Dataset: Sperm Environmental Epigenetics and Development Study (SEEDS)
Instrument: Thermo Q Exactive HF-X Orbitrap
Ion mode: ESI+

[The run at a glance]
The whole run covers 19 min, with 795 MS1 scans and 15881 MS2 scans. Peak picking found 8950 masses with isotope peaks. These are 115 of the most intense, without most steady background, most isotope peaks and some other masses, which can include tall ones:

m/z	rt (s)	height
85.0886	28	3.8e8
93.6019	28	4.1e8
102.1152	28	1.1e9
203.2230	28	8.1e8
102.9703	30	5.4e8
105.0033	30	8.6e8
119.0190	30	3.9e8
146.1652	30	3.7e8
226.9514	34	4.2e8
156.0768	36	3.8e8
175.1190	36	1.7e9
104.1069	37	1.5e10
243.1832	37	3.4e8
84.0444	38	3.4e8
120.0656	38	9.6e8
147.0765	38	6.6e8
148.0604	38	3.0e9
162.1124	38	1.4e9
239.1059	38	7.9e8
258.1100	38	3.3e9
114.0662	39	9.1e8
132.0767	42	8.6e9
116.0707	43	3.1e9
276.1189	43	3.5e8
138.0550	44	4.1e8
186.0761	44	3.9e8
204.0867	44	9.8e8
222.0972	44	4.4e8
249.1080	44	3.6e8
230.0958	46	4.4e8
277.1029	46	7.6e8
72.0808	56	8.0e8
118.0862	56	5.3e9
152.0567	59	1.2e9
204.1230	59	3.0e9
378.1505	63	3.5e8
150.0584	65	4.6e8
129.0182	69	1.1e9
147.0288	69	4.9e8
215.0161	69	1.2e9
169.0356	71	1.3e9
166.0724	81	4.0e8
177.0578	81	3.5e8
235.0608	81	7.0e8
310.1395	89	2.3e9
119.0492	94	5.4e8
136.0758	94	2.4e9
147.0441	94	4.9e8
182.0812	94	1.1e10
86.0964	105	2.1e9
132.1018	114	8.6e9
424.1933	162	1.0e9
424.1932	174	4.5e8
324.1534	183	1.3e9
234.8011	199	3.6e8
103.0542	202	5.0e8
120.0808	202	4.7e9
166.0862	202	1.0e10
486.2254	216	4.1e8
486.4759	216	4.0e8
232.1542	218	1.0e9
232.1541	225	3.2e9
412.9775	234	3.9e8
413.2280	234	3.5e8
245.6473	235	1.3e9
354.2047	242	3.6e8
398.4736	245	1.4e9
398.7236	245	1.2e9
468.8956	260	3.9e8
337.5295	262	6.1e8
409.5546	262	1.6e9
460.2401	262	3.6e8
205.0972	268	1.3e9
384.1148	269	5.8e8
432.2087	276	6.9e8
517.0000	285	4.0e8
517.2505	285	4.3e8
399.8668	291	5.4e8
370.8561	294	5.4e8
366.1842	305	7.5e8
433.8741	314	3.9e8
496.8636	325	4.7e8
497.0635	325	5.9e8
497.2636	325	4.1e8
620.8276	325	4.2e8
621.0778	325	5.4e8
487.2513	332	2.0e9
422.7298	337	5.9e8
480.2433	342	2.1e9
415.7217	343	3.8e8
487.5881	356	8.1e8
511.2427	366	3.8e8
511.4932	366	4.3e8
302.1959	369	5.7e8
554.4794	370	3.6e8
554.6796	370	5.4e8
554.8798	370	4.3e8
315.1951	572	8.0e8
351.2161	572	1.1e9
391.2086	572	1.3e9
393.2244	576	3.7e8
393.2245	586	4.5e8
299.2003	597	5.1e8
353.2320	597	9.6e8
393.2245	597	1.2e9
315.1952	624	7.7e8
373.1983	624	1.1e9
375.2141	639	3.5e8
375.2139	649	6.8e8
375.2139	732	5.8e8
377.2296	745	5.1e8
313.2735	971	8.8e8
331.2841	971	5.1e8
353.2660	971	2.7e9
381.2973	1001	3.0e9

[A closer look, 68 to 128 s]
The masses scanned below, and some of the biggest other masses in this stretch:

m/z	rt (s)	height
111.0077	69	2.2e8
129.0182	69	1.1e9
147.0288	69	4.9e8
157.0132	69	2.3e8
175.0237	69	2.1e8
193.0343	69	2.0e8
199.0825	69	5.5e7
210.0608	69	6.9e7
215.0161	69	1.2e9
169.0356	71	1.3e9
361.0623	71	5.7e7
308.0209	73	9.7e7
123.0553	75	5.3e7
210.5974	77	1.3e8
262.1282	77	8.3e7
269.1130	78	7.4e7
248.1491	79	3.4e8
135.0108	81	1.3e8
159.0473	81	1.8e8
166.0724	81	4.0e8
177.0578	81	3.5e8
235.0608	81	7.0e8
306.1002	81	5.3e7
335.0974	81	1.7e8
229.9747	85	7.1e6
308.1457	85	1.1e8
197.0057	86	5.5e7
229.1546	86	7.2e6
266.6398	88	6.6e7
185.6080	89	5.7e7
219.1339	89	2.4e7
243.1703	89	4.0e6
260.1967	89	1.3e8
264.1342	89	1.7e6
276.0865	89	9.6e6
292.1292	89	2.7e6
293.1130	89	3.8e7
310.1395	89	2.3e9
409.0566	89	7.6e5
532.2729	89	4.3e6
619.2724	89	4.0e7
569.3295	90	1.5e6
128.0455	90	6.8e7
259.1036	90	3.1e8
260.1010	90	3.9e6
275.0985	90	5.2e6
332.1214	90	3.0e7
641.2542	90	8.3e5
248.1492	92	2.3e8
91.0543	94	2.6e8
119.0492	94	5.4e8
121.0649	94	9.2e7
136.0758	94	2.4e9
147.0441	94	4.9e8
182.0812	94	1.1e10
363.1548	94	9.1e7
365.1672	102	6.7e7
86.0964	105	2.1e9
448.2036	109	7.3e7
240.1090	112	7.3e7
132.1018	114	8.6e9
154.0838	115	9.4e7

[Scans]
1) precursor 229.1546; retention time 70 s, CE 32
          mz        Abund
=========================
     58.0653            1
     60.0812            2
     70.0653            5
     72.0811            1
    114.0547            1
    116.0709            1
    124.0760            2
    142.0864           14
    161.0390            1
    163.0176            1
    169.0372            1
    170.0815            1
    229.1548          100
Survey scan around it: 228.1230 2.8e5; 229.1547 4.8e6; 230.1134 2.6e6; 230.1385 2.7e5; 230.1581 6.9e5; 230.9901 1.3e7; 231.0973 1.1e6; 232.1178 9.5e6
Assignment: Tentatively Tmap, CC(C(=O)N1CCCC1C(=O)[O-])[N+](C)(C)C (C11H21N2O3, [M]+). (p = 0.70). Class: Carboxylic acids and derivatives.
Ranked candidates for C11H20N2O3 [M]+: 70% Tmap, CC(C(=O)N1CCCC1C(=O)[O-])[N+](C)(C)C; 30% something else
Assigned peaks: 58.0653 C3H8N+; 60.0812 C3H10N+; 70.0653 C4H8N+; 114.0547 C5H8NO2+; 116.0709 C5H10NO2+; 124.0760 C7H10NO+; 142.0864 C7H12NO2+ (loss of C4H9NO); 170.0815 C8H12NO3+ (loss of C3H9N); 229.1548 precursor

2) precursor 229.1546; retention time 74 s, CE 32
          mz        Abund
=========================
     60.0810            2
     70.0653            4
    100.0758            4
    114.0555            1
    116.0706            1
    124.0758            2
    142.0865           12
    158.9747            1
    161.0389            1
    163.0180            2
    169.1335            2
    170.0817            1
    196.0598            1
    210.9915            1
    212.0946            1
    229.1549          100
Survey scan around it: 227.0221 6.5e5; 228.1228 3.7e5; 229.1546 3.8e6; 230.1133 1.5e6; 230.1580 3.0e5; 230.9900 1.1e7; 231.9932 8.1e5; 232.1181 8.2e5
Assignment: Tentatively Tmap, CC(C(=O)N1CCCC1C(=O)[O-])[N+](C)(C)C (C11H21N2O3, [M]+). (p = 0.68).
Ranked candidates for C11H20N2O3 [M]+: 68% Tmap, CC(C(=O)N1CCCC1C(=O)[O-])[N+](C)(C)C; 32% something else
Assigned peaks: 60.0810 C3H10N+; 70.0653 C4H8N+; 100.0758 C5H10NO+; 114.0555 C5H8NO2+; 116.0706 C5H10NO2+; 124.0758 C7H10NO+; 142.0865 C7H12NO2+ (loss of C4H9NO); 169.1335 C9H17N2O+ (loss of C2H4O2); 170.0817 C8H12NO3+ (loss of C3H9N); 229.1549 precursor

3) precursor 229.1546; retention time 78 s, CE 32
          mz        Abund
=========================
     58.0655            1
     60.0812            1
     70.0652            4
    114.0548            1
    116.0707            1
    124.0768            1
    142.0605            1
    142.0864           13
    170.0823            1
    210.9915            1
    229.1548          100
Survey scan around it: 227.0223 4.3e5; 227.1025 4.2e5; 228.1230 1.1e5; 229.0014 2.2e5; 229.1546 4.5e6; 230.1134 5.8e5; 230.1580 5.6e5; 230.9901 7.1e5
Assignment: [M]+ of C11H21N2O3, probably Tmap, CC(C(=O)N1CCCC1C(=O)[O-])[N+](C)(C)C. (p = 0.70). Class: Carboxylic acids and derivatives.
Ranked candidates for C11H20N2O3 [M]+: 70% Tmap, CC(C(=O)N1CCCC1C(=O)[O-])[N+](C)(C)C; 30% something else
Assigned peaks: 58.0655 C3H8N+; 60.0812 C3H10N+ protonated trimethylamine; 70.0652 C4H8N+ pyrrolinium (proline/pyrrolidine immonium); 114.0548 C5H8NO2+; 116.0707 C5H10NO2+; 142.0864 C7H12NO2+ (loss of C4H9NO); 229.1548 precursor

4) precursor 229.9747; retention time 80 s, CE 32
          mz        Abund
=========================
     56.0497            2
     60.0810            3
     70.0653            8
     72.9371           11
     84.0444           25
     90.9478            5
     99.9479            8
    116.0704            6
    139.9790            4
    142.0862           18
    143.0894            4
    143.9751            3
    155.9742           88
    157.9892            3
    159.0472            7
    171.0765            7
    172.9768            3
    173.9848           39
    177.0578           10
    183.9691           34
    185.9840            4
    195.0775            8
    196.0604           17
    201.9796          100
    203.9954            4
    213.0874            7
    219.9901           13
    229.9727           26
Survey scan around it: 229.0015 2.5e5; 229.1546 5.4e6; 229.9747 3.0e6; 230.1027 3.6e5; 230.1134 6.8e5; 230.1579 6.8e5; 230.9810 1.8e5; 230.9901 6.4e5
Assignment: Likely iron adduct ion: FeC6H8NO5+. (p = 0.86)

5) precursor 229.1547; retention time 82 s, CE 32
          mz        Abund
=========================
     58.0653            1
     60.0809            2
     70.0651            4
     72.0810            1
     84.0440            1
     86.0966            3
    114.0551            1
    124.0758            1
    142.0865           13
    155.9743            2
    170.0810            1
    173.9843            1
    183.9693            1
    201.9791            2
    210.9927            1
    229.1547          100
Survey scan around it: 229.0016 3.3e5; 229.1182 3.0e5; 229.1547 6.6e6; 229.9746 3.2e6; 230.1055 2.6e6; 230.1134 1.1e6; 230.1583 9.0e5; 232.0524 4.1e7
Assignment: Tentatively Tmap, CC(C(=O)N1CCCC1C(=O)[O-])[N+](C)(C)C (C11H21N2O3, [M]+). (p = 0.67). Class: Carboxylic acids and derivatives.
Ranked candidates for C11H20N2O3 [M]+: 67% Tmap, CC(C(=O)N1CCCC1C(=O)[O-])[N+](C)(C)C; 33% something else
Assigned peaks: 58.0653 C3H8N+; 60.0809 C3H10N+; 70.0651 C4H8N+; 72.0810 C4H10N+; 84.0440 C4H6NO+; 86.0966 C5H12N+; 114.0551 C5H8NO2+; 124.0758 C7H10NO+; 142.0865 C7H12NO2+ (loss of C4H9NO); 170.0810 C8H12NO3+ (loss of C3H9N); 229.1547 precursor

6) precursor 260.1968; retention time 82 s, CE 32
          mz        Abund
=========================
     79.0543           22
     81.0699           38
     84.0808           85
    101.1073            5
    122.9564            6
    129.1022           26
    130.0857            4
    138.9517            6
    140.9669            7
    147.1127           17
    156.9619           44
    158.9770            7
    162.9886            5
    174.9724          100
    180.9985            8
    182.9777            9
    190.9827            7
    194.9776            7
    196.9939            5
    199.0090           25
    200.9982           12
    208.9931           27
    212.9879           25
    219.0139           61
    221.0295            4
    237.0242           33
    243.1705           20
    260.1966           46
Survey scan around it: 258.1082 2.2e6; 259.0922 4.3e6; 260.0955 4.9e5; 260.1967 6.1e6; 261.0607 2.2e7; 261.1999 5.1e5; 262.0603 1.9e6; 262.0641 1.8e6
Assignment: C12H26N3O3+; most likely C12H25N3O3 as [M+H]+. No structure assigned. Some main peaks are unassigned, so the spectrum may be mixed.

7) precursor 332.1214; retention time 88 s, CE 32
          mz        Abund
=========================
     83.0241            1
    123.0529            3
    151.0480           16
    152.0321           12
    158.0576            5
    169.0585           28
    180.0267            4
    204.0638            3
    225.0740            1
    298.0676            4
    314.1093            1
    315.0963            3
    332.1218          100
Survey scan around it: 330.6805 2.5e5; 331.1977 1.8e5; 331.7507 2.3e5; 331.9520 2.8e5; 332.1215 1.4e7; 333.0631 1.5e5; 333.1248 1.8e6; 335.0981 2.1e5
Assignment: Likely tyrosylglutamine, NC(=O)CCC(NC(=O)C(N)Cc1ccc(O)cc1)C(=O)O or a close isomer (C14H19N3O5, [M+Na]+). (p = 0.74). Class: Carboxylic acids and derivatives.
Assigned peaks: 123.0529 C4H8N2NaO+; 151.0480 C5H8N2NaO2+; 152.0321 C5H7NNaO3+; 158.0576 C8H9NNaO+; 169.0585 C5H10N2NaO3+; 180.0267 C6H7NNaO4+; 204.0638 C9H11NNaO3+; 315.0963 C14H16N2NaO5+ (loss of NH3); 332.1218 precursor

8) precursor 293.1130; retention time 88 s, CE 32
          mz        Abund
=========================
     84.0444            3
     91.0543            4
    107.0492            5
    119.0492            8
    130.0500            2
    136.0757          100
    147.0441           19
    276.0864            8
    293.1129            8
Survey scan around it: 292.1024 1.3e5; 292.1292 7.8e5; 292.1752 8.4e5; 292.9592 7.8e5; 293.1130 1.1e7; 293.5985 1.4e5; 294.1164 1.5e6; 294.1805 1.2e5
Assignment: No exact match. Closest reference: tyrosyl-proline, NC(Cc1ccc(O)cc1)C(=O)N1CCCC1C(=O)O ([M+H]+ 279.1339), shifted by +13.9793 (+O -H2). So [M+H]+ of C14H16N2O5. The link is tentative.
Assigned peaks: 84.0444 C4H6NO+; 91.0543 C7H7+; 119.0492 C8H7O+; 130.0500 C5H8NO3+; 136.0757 C8H10NO+; 147.0441 C9H7O2+; 276.0864 C14H14NO5+ (loss of NH3); 293.1129 precursor

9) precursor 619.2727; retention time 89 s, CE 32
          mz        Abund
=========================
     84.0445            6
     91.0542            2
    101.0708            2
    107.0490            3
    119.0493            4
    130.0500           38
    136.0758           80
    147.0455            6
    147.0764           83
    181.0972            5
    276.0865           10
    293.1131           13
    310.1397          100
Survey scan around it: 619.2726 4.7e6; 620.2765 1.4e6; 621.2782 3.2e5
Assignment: Comes out with scan 7, and the two masses fit one molecule, C14H19N3O5, as [M+Na]+ there and [2M+H]+ here. The ion is then C28H39N6O10+.
Assigned peaks: 84.0445 C4H6NO+; 130.0500 C5H8NO3+; 136.0758 C8H10NO+; 147.0764 C5H11N2O3+; 181.0972 C9H13N2O2+; 276.0865 C14H14NO5+; 293.1131 C14H17N2O5+; 310.1397 C14H20N3O5+

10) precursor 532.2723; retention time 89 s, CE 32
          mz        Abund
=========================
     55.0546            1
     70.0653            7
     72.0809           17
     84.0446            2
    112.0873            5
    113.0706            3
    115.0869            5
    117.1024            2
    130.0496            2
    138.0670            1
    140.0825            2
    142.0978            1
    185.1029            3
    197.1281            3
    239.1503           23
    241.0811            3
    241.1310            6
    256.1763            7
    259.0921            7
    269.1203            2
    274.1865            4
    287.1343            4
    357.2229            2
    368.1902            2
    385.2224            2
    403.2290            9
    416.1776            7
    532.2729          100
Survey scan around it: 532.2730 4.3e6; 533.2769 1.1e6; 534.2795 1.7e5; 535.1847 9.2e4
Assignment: C21H38N7O9+; most likely C21H37N7O9 as [M+H]+. No structure assigned. (p = 1.00). Class: Polypeptides.
Ranked candidates for C21H37N7O9 [M+H]+: 13% CC(C)C(N)C(=O)NC(CCCNC(=N)N)C(=O)NC(CCC(=O)O)C(=O)NC(CCC(=O)O)C(=O)O (in silico); 87% something else
Assigned peaks: 55.0546 C4H7+; 70.0653 C4H8N+; 72.0809 C4H10N+; 84.0446 C4H6NO+; 112.0873 C5H10N3+; 113.0706 C5H9N2O+; 115.0869 C5H11N2O+; 117.1024 C5H13N2O+; 130.0496 C5H8NO3+; 138.0670 C6H8N3O+; 140.0825 C6H10N3O+; 142.0978 C6H12N3O+; 185.1029 C7H13N4O2+; 197.1281 C10H17N2O2+; 239.1503 C11H19N4O2+; 241.1310 C12H19NO4+•; 256.1763 C11H22N5O2+; 259.0921 C10H15N2O6+; 269.1203 C6H17N6O6+; 357.2229 C14H33N2O8+; 403.2290 C16H31N6O6+; 416.1776 C16H26N5O8+; 532.2729 precursor

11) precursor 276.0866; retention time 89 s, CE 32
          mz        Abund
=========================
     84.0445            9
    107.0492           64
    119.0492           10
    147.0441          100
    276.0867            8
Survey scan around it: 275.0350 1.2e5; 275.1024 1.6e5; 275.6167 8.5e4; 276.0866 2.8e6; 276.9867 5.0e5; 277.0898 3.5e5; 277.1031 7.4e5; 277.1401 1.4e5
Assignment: Comes out with scan 8, and together they fit one molecule, C14H16N2O5, as [M+H]+ there and [M+H-NH3]+ here. That would make the ion C14H14NO5+.
Ranked candidates for C14H15NO6 [M+H-H2O]+: 11% O=C(O)CCC(NC(=O)C=Cc1ccc(O)cc1)C(=O)O; 3% O=C(O)C1CCC(=O)N1C(Cc1ccc(O)cc1)C(=O)O (in silico); 86% something else
Assigned peaks: 84.0445 C4H6NO+; 107.0492 C7H7O+; 119.0492 C8H7O+; 147.0441 C9H7O2+; 276.0867 precursor

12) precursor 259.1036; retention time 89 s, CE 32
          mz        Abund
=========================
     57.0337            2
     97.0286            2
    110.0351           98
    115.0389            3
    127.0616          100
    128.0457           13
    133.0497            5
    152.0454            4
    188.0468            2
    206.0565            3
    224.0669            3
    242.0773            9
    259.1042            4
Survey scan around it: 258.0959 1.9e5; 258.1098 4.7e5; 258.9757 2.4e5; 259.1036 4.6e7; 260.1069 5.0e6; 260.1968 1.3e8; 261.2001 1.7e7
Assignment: [M+H]+, C9H14N4O5, N=C(O)c1ncn(C2OC(CO)C(O)C2O)c1N, Acadesine [level 2].
Assigned peaks: 57.0337 C3H5O+; 97.0286 C5H5O2+; 110.0351 C4H4N3O+; 115.0389 C5H7O3+; 127.0616 C4H7N4O+ (piece *n1cnc(C(=N)O)c1N); 128.0457 C4H6N3O2+; 133.0497 C5H9O4+ (piece *C1OC(CO)C(O)C1O); 152.0454 C6H6N3O2+; 206.0565 C9H8N3O3+ (loss of 2 H2O + NH3); 224.0669 C9H10N3O4+ (loss of H2O + NH3); 242.0773 C9H12N3O5+ (loss of NH3); 259.1042 precursor

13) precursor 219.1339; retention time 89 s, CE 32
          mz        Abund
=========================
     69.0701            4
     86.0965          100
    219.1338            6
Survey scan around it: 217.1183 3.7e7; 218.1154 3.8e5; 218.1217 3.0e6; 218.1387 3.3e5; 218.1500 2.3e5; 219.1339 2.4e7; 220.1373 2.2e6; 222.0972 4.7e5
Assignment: C9H19N2O4+; most likely C9H18N2O4 as [M+H]+. No structure assigned. (p = 1.00). Class: Carboxylic acids and derivatives.
Ranked candidates for C9H18N2O4 [M+H]+: 24% isoleucylserine, CCC(C)C(N)C(=O)NC(CO)C(=O)O; 76% something else
Assigned peaks: 86.0965 C5H12N+; 219.1338 precursor

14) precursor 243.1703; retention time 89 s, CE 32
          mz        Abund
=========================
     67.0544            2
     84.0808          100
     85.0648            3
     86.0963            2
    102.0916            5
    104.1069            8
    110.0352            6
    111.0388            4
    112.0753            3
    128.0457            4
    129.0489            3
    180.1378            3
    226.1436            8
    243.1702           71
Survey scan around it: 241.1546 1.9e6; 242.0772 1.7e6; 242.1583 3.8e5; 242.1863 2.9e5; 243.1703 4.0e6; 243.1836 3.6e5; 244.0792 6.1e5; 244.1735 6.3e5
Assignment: Appears at about the same time as scan 6, and together they fit one molecule, C12H25N3O3, as [M+H]+ there and [M+H-NH3]+ here. So this ion is probably C12H23N2O3+.
Assigned peaks: 84.0808 C5H10N+; 102.0916 C5H12NO+; 104.1069 C5H14NO+; 226.1436 C12H20NO3+ (loss of NH3); 243.1702 precursor

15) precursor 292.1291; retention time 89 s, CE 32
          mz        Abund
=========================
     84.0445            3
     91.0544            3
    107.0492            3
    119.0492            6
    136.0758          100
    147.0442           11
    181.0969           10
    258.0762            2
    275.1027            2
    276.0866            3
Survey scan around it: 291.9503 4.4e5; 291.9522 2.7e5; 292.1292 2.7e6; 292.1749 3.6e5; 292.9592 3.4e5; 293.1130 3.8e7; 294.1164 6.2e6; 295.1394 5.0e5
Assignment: Ion formula C14H18N3O4+; adduct and structure open. (p = 1.00).
Ranked candidates: 15% NC(Cc1ccc(O)cc1)C(=O)NC1CCC(=O)NC1=O as [M+H]+; 13% tyrosylglutamine, NC(=O)CCC(NC(=O)C(N)Cc1ccc(O)cc1)C(=O)O as [M+H-H2O]+; 72% something else
Assigned peaks: 119.0492 C8H7O+; 136.0758 C8H10NO+; 147.0442 C9H7O2+; 181.0969 C9H13N2O2+

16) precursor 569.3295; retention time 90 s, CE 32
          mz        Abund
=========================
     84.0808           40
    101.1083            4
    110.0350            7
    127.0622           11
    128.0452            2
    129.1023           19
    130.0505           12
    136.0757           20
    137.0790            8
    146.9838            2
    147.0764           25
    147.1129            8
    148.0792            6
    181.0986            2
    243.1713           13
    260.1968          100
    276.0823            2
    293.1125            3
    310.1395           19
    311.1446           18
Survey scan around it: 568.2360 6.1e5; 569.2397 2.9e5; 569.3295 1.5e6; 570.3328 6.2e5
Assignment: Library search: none. No confident formula. Low-mass fragments fit 147.1129 C6H15N2O2+, 147.0764 C5H11N2O3+, 136.0757 C8H10NO+, 130.0505 C5H8NO3+, 129.1023 C6H13N2O+, 110.0350 C4H4N3O+, 84.0808 C5H10N+.

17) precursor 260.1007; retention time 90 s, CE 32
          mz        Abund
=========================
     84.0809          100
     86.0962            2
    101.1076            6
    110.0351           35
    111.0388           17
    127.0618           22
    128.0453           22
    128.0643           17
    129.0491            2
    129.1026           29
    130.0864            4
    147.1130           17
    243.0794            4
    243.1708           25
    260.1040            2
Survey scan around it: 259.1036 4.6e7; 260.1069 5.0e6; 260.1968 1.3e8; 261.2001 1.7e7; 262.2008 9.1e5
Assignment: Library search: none. Formula candidates: C6H19N3O6P+ 0.08. Low-mass fragments fit 147.1130 C6H15N2O2+, 129.1026 C6H13N2O+, 110.0351 C4H4N3O+, 101.1076 C5H13N2+, 84.0809 C5H10N+. The spectrum may be mixed.

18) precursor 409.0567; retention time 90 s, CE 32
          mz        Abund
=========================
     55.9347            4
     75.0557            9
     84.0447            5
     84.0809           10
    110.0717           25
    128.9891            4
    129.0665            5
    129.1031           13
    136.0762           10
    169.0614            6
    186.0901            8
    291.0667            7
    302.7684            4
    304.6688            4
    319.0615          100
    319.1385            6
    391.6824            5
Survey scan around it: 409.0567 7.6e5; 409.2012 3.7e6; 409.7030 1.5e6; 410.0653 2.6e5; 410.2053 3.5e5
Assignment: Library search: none. No confident formula. Low-mass fragments fit 169.0614 C7H9N2O3+, 136.0762 C8H10NO+, 129.0665 C5H9N2O2+, 110.0717 C5H8N3+, 84.0809 C5H10N+, 84.0447 C4H6NO+, 75.0557 C2H7N2O+. The spectrum may be mixed.

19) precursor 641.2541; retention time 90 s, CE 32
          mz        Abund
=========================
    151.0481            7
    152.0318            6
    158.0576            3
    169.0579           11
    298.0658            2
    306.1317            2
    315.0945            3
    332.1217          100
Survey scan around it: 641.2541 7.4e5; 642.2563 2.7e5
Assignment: Elutes with scan 7, and the two masses fit one molecule, C14H19N3O5, as [M+Na]+ there and [2M+Na]+ here. The ion is then C28H38N6NaO10+.
Assigned peaks: 151.0481 C5H8N2NaO2+; 152.0318 C5H7NNaO3+; 169.0579 C5H10N2NaO3+; 332.1217 C14H19N3NaO5+

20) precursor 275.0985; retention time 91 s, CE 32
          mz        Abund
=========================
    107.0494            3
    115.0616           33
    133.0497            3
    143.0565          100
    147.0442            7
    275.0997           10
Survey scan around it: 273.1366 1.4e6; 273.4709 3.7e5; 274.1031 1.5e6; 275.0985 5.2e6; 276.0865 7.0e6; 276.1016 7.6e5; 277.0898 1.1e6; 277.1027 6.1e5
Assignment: C9H15N4O6+; most likely C9H14N4O6 as [M+H]+. No structure assigned. (p = 0.98).
Assigned peaks: 143.0565 C4H7N4O2+; 275.0997 precursor

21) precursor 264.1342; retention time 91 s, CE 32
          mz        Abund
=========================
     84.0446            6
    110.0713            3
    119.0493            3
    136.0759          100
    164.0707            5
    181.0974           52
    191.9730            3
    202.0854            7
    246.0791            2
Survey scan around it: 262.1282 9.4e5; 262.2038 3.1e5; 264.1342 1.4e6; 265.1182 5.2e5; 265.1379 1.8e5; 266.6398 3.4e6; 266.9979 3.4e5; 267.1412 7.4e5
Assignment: C13H18N3O3+; most likely C13H17N3O3 as [M+H]+. No structure assigned. (p = 0.78). Class: Carboxylic acids and derivatives.
Ranked candidates for C13H17N3O3 [M+H]+: 10% NC(Cc1ccc(O)cc1)C(=O)NC1CCC(=O)N1 (in silico); 90% something else
Assigned peaks: 84.0446 C4H6NO+; 136.0759 C8H10NO+; 164.0707 C9H10NO2+; 181.0974 C9H13N2O2+ (loss of C4H5NO); 202.0854 C12H12NO2+ (loss of CH6N2O)

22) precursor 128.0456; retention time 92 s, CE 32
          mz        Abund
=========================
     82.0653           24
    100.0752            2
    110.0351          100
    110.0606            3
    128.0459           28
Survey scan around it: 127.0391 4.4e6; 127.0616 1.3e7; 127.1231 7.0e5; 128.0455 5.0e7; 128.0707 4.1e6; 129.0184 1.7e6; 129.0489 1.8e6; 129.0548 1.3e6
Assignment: Comes out with scan 12, which has this ion among its fragments, so it may be a piece formed before the scan. From this scan alone: C4H6N3O2+; most likely C4H5N3O2 as [M+H]+. No structure assigned. (p = 0.99).
Ranked candidates for C4H5N3O2 [M+H]+: 6% 4-amino-1H-imidazole-5-carboxylic acid, Nc1nc[nH]c1C(=O)O; 4% 5-amino-1H-pyrazole-4-carboxylic acid, Nc1[nH]ncc1C(=O)O; 90% something else
Assigned peaks: 110.0351 C4H4N3O+ (loss of H2O); 128.0459 precursor

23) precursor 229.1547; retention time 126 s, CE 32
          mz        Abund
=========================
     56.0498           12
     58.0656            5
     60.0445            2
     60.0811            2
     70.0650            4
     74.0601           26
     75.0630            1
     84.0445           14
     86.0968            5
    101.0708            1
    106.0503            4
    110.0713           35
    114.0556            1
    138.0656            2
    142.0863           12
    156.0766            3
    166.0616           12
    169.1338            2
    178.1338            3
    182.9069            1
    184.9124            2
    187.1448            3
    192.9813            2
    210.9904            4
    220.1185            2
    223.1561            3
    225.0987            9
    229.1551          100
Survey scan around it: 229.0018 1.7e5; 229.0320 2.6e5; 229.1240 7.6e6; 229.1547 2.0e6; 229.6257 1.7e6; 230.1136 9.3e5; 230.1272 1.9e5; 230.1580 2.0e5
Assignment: Ion formula probably C11H21N2O3+. This scan alone may not settle the call. (p = 0.75) The spectrum may be mixed.
Assigned peaks: 56.0498 C3H6N+; 58.0656 C3H8N+; 60.0445 C2H6NO+; 60.0811 C3H10N+; 70.0650 C4H8N+; 74.0601 C3H8NO+; 84.0445 C4H6NO+; 86.0968 C5H12N+; 106.0503 C3H8NO3+; 142.0863 C7H12NO2+ (loss of C4H9NO); 169.1338 C9H17N2O+ (loss of C2H4O2); 187.1448 C9H19N2O2+ (loss of C2H2O); 229.1551 precursor

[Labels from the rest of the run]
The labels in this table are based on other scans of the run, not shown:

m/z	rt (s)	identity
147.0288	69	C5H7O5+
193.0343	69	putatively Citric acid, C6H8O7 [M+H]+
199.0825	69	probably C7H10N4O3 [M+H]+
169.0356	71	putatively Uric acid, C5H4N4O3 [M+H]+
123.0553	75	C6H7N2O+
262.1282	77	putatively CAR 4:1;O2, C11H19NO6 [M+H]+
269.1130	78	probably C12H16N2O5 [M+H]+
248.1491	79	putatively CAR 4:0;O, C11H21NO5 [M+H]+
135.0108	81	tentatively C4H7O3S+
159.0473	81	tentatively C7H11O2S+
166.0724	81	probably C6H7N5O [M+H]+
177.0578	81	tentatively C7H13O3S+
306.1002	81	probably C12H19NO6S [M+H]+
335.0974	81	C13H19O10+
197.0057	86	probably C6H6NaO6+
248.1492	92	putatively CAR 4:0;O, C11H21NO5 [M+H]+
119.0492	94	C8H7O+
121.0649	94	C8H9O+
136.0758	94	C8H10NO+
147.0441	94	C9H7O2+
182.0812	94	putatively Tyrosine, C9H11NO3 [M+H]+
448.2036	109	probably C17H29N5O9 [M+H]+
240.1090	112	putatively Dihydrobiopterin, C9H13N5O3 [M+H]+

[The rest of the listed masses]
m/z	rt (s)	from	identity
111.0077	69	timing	probably [M+H-2H2O]+ of the molecule that gives 147.0288 (C5H6O5)
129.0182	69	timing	probably [M+H-H2O]+ of the molecule that gives 147.0288 (C5H6O5)
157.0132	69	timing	probably [M+H-2H2O]+ of the molecule that gives 193.0343 (putatively Citric acid)
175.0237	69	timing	probably [M+H-H2O]+ of the molecule that gives 193.0343 (putatively Citric acid)
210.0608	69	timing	probably [M+NH4]+ of the molecule that gives 193.0343 (putatively Citric acid)
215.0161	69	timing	probably [M+Na]+ of the molecule that gives 193.0343 (putatively Citric acid)
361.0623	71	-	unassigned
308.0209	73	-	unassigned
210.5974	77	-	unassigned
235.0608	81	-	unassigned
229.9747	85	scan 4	probably an iron adduct ion
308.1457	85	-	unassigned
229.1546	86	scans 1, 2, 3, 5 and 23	likely Tmap, C11H21N2O3 [M]+
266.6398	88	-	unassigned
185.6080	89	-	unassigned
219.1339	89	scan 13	probably C9H18N2O4 [M+H]+
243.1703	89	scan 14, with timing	probably [M+H-NH3]+ of the molecule that gives 260.1967 (C12H25N3O3)
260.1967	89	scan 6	probably C12H25N3O3 [M+H]+ (the spectrum may be mixed)
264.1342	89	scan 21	probably C13H17N3O3 [M+H]+
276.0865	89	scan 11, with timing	probably [M+H-NH3]+ of the molecule that gives 293.1130 (C14H16N2O5)
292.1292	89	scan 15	C14H18N3O4+
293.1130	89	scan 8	probably C14H16N2O5 [M+H]+
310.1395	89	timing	probably [M+H]+ of the molecule that gives 332.1214 (likely tyrosylglutamine or an isomer)
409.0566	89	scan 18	unassigned
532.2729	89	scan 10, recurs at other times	probably C21H37N7O9 [M+H]+ (perhaps background, or a peak's tail)
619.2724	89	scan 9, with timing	probably [2M+H]+ of the molecule that gives 332.1214 (likely tyrosylglutamine or an isomer)
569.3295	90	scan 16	unassigned
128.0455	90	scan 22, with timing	C4H6N3O2+, probably an in-source fragment of the molecule that gives 259.1036 (putatively Acadesine)
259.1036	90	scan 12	putatively Acadesine, C9H14N4O5 [M+H]+
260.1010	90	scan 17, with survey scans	probably an isotope peak of 259.1036
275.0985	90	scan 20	probably C9H14N4O6 [M+H]+
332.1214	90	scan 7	likely tyrosylglutamine or an isomer, C14H19N3O5 [M+Na]+
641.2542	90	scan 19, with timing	probably [2M+Na]+ of the molecule that gives 332.1214 (likely tyrosylglutamine or an isomer)
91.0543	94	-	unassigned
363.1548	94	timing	probably [2M+H]+ of the molecule that gives 182.0812 (putatively Tyrosine)
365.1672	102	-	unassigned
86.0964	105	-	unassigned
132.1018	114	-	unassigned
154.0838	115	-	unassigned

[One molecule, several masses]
- At 69 s, 5 masses probably come from one molecule, putatively Citric acid (C6H8O7): 193.0343 [M+H]+, 215.0161 [M+Na]+, 210.0608 [M+NH4]+, 175.0237 [M+H-H2O]+ and 157.0132 [M+H-2H2O]+.
- At 69 s, 3 masses probably come from one molecule, C5H6O5: 147.0288 [M+H]+, 129.0182 [M+H-H2O]+ and 111.0077 [M+H-2H2O]+.
- At 89 s, 2 masses probably come from one molecule, C12H25N3O3: 260.1967 [M+H]+ and 243.1703 [M+H-NH3]+.
- At 89 s, 2 masses probably come from one molecule, C14H16N2O5: 293.1130 [M+H]+ and 276.0865 [M+H-NH3]+.
- At 90 s, 2 masses probably come from one molecule, putatively Acadesine (C9H14N4O5): 259.1036 [M+H]+ and 128.0455 fragment.
- At 90 s, 4 masses probably come from one molecule, likely tyrosylglutamine or an isomer (C14H19N3O5): 332.1214 [M+Na]+, 310.1395 [M+H]+, 619.2724 [2M+H]+ and 641.2542 [2M+Na]+.
- At 94 s, 2 masses probably come from one molecule, putatively Tyrosine (C9H11NO3): 182.0812 [M+H]+ and 363.1548 [2M+H]+.